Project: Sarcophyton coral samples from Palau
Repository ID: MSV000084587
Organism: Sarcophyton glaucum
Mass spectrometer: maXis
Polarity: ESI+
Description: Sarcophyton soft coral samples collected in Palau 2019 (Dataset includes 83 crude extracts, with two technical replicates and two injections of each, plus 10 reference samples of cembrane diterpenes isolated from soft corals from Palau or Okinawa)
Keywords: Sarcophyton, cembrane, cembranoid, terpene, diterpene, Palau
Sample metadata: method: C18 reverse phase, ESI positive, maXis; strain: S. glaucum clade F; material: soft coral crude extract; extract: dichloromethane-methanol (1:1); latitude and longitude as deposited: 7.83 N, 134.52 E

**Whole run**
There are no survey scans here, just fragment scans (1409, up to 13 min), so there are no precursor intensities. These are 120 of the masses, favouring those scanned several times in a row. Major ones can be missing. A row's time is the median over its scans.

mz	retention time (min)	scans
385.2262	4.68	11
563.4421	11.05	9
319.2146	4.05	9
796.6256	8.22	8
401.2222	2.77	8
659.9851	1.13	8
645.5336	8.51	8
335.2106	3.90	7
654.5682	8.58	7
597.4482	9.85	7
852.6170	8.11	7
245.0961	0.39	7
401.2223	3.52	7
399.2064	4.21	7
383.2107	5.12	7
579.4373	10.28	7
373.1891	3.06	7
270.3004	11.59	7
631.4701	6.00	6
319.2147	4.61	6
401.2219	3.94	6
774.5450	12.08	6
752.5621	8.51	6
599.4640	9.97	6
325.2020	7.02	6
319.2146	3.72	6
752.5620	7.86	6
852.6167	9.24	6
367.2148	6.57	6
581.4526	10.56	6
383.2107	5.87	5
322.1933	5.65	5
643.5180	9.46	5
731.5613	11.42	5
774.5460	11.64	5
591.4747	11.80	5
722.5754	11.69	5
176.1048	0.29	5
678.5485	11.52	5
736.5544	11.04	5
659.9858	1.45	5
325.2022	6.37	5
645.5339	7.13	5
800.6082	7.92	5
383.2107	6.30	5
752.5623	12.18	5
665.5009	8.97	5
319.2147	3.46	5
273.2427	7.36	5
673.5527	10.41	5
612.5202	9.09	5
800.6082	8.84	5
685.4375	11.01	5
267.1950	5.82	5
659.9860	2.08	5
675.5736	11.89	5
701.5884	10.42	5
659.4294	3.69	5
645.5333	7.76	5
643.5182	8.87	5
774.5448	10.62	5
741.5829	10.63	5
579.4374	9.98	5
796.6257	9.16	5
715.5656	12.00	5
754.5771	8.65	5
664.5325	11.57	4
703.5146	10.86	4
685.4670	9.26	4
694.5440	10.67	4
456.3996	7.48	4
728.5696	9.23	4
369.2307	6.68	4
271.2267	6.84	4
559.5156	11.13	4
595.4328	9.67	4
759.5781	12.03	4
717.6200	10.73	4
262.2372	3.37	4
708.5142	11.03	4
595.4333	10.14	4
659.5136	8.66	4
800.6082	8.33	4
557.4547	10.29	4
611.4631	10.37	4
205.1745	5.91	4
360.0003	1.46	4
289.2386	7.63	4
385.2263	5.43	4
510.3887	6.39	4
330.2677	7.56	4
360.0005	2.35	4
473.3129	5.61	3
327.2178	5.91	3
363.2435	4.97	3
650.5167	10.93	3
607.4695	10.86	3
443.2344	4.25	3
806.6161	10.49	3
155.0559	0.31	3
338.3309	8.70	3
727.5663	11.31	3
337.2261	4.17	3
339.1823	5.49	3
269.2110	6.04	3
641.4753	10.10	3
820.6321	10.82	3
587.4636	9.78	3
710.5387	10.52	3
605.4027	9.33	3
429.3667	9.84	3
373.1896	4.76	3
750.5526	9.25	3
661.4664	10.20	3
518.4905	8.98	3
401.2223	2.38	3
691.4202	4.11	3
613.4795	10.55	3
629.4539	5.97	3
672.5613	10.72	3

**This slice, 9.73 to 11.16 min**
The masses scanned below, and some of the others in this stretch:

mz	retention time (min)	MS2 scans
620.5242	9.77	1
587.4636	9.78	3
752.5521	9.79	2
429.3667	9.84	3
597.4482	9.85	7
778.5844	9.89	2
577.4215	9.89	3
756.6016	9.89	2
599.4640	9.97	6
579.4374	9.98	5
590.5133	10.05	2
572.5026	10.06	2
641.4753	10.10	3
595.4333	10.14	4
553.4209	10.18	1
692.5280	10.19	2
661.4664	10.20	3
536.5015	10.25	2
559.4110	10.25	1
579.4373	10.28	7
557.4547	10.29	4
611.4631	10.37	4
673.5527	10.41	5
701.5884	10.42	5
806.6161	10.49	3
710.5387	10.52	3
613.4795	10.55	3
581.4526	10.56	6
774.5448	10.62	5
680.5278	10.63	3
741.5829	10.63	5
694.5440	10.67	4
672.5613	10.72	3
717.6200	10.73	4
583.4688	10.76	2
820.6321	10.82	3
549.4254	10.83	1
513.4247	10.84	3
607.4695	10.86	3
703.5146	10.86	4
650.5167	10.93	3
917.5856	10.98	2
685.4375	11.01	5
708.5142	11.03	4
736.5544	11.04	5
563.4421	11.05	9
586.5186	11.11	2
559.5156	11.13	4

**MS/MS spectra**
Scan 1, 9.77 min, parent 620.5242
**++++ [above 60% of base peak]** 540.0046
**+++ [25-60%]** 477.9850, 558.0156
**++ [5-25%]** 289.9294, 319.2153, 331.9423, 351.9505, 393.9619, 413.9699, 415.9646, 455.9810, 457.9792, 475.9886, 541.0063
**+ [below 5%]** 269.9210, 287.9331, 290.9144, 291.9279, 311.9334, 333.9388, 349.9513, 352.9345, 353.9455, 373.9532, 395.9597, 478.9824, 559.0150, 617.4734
Reads as inorganic or metal-containing ion.

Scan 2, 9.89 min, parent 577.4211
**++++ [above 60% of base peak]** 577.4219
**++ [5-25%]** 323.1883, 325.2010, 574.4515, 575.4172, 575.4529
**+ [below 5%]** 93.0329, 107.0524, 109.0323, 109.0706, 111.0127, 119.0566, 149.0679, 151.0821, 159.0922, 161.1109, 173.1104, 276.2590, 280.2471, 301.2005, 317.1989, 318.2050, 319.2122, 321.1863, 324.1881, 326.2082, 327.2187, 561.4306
No confident match or formula.

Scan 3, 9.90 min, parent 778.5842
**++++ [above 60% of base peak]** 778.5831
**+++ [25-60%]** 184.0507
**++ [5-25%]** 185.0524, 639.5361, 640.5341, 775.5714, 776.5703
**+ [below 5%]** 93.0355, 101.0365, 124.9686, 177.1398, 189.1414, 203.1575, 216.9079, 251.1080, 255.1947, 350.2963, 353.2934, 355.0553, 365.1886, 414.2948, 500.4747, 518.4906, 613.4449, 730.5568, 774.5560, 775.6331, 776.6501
Tentative composition C43H81NNaO9+. Another ion of the same compound would help confirm this.

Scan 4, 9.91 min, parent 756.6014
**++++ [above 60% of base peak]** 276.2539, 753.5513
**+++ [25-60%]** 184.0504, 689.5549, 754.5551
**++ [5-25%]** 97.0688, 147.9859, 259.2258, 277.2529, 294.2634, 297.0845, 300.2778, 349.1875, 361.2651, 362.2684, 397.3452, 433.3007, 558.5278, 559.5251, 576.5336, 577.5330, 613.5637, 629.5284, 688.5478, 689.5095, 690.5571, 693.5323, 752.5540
Tentative composition C43H82NO9+. This scan alone may not settle the call.

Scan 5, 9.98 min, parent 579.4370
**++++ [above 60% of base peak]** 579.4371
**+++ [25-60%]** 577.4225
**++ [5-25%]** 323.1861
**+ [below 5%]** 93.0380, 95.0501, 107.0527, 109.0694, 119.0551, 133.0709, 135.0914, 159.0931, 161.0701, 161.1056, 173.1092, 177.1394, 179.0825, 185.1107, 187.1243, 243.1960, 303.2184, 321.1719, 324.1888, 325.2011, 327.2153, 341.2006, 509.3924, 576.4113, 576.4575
Formula candidates: C33H59N2O6+, score 0.12.

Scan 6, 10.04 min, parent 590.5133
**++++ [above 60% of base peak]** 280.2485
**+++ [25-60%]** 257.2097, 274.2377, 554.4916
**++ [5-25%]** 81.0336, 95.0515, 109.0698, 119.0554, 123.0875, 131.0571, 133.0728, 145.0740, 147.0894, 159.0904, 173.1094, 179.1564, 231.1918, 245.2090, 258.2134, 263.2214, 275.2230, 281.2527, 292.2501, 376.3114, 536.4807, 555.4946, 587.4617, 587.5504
Mass differences fit 2 H2O to 554.4916, 3 H2O to 536.4807. Fragments with one fitting formula: 81.0336 C5H5O+.

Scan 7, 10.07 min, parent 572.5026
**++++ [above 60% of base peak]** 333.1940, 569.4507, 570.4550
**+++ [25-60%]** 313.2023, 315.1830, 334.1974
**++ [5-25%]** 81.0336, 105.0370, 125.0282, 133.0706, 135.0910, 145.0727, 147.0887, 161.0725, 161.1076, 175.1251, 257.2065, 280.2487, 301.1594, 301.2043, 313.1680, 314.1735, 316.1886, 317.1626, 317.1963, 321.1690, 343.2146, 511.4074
Fragments with one fitting formula: 161.1076 C10H13N2+, 81.0336 C5H5O+.

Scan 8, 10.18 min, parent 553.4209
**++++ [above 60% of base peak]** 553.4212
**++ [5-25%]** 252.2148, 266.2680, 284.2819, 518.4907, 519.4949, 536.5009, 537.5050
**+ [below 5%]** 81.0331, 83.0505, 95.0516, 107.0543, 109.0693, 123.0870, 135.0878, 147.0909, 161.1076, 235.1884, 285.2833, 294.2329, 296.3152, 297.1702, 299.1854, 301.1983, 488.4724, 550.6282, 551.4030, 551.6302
Fragments with one fitting formula: 161.1076 C10H13N2+, 81.0331 C5H5O+.

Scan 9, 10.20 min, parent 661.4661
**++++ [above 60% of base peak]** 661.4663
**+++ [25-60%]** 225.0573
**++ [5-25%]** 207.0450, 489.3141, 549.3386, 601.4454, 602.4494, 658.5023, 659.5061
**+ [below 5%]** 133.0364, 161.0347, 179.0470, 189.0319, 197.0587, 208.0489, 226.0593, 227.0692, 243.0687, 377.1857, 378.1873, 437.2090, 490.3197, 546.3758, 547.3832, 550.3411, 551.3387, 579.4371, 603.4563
Tentative composition C37H66NaO8+.

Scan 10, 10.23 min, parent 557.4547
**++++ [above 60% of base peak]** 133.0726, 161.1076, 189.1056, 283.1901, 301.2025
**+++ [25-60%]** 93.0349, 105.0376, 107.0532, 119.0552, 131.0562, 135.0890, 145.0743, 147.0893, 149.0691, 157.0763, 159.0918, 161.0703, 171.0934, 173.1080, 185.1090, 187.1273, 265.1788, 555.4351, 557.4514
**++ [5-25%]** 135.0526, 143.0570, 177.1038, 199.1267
Fragments with one fitting formula: 161.1076 C10H13N2+, 157.0763 C10H9N2+.

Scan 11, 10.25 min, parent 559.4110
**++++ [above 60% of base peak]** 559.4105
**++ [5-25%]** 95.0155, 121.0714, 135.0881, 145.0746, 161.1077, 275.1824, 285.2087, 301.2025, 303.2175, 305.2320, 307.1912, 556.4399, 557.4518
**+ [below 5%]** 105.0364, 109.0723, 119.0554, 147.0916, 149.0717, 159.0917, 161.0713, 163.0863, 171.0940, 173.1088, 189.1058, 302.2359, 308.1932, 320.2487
Fragments with one fitting formula: 161.1077 C10H13N2+.

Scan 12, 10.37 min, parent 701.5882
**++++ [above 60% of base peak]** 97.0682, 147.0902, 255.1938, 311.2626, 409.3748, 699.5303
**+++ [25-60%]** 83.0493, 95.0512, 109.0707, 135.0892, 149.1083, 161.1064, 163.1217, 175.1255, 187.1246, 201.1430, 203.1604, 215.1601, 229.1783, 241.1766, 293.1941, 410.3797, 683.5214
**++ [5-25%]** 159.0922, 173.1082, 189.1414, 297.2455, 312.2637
Fragments with one fitting formula: 83.0493 C5H7O+.

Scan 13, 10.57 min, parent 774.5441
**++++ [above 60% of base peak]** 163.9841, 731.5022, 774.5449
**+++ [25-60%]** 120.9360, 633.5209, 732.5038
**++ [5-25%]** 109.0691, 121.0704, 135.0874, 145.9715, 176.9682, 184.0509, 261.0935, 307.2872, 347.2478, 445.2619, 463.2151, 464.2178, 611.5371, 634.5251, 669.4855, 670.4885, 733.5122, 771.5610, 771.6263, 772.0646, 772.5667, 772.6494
Tentative composition C45H77NO7P+. This scan alone may not settle the call.

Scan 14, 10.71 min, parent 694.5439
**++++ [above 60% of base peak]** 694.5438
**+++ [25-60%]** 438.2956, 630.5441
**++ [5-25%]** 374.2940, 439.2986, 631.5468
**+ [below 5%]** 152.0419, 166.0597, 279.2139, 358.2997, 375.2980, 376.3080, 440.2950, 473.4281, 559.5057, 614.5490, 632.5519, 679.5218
Reads as inorganic or metal-containing ion. This scan alone may not settle the call.

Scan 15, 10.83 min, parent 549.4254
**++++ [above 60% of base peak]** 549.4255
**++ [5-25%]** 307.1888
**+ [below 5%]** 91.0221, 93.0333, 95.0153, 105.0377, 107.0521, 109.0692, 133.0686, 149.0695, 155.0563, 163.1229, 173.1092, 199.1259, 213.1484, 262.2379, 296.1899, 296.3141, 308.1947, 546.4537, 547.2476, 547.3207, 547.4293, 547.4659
Fragments with one fitting formula: 163.1229 C10H15N2+, 93.0333 C6H5O+.

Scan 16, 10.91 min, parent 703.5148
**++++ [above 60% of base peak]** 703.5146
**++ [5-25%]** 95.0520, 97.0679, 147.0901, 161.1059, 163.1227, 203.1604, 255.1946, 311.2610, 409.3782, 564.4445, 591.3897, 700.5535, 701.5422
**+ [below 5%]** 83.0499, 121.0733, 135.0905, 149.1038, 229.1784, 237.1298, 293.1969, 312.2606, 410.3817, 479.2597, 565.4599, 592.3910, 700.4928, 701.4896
Fragments with one fitting formula: 163.1227 C10H15N2+.

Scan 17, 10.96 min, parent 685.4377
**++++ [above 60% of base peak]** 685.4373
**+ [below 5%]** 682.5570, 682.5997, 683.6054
The ion is C42H63NaO4P+. Another ion of the same compound would help confirm this.

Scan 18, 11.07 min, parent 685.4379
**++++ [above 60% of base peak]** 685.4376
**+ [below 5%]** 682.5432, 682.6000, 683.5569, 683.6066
The ion is C42H63NaO4P+. Another ion of the same compound would help confirm this.

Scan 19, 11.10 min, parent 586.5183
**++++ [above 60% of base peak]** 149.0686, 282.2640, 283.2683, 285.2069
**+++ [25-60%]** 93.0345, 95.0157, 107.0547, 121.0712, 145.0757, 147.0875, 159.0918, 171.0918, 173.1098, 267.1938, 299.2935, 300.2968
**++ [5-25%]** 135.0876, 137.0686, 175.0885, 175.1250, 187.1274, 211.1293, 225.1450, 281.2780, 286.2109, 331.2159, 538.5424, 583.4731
Fragments with one fitting formula: 171.0918 C11H11N2+, 145.0757 C9H9N2+.

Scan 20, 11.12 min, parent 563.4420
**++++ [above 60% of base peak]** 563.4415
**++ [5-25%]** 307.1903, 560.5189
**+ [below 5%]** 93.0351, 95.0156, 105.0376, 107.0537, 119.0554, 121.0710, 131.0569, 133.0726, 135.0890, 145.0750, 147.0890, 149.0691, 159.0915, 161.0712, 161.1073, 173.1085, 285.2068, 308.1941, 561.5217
Fragments with one fitting formula: 161.1073 C10H13N2+.

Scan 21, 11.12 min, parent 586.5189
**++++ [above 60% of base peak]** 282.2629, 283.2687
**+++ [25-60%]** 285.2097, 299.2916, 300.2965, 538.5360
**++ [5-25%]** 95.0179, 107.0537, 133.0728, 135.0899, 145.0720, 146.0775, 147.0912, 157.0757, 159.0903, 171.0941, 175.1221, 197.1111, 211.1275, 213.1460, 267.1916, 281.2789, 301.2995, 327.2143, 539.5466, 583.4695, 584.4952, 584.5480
Fragments with one fitting formula: 157.0757 C10H9N2+.

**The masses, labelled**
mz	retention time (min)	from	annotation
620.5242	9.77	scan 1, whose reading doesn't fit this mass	unknown
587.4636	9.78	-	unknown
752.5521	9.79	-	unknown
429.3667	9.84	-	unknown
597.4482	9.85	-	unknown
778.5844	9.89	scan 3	tentatively C43H81NNaO9+
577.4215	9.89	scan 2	unknown
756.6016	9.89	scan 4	tentatively C43H82NO9+
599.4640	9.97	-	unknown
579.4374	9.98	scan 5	unknown
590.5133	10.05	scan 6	unknown
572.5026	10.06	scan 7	unknown
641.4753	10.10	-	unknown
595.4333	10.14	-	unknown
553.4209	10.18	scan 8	unknown
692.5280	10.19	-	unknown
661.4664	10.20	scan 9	tentatively C37H66NaO8+
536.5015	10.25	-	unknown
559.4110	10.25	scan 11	unknown
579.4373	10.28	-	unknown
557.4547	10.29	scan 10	unknown
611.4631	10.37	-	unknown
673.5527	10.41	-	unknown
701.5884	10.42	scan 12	unknown
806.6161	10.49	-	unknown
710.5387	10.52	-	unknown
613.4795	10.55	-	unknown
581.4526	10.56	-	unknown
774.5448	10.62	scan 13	tentatively C45H77NO7P+
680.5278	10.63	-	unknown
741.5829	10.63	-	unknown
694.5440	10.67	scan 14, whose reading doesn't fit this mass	unknown
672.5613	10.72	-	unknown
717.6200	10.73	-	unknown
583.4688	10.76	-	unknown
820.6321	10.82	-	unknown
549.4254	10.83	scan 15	unknown
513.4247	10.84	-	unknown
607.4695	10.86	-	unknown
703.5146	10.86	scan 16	unknown
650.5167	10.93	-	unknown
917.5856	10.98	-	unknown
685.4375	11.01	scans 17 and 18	probably C42H63NaO4P+
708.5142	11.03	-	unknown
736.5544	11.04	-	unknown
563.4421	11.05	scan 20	unknown
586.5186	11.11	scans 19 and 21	unknown
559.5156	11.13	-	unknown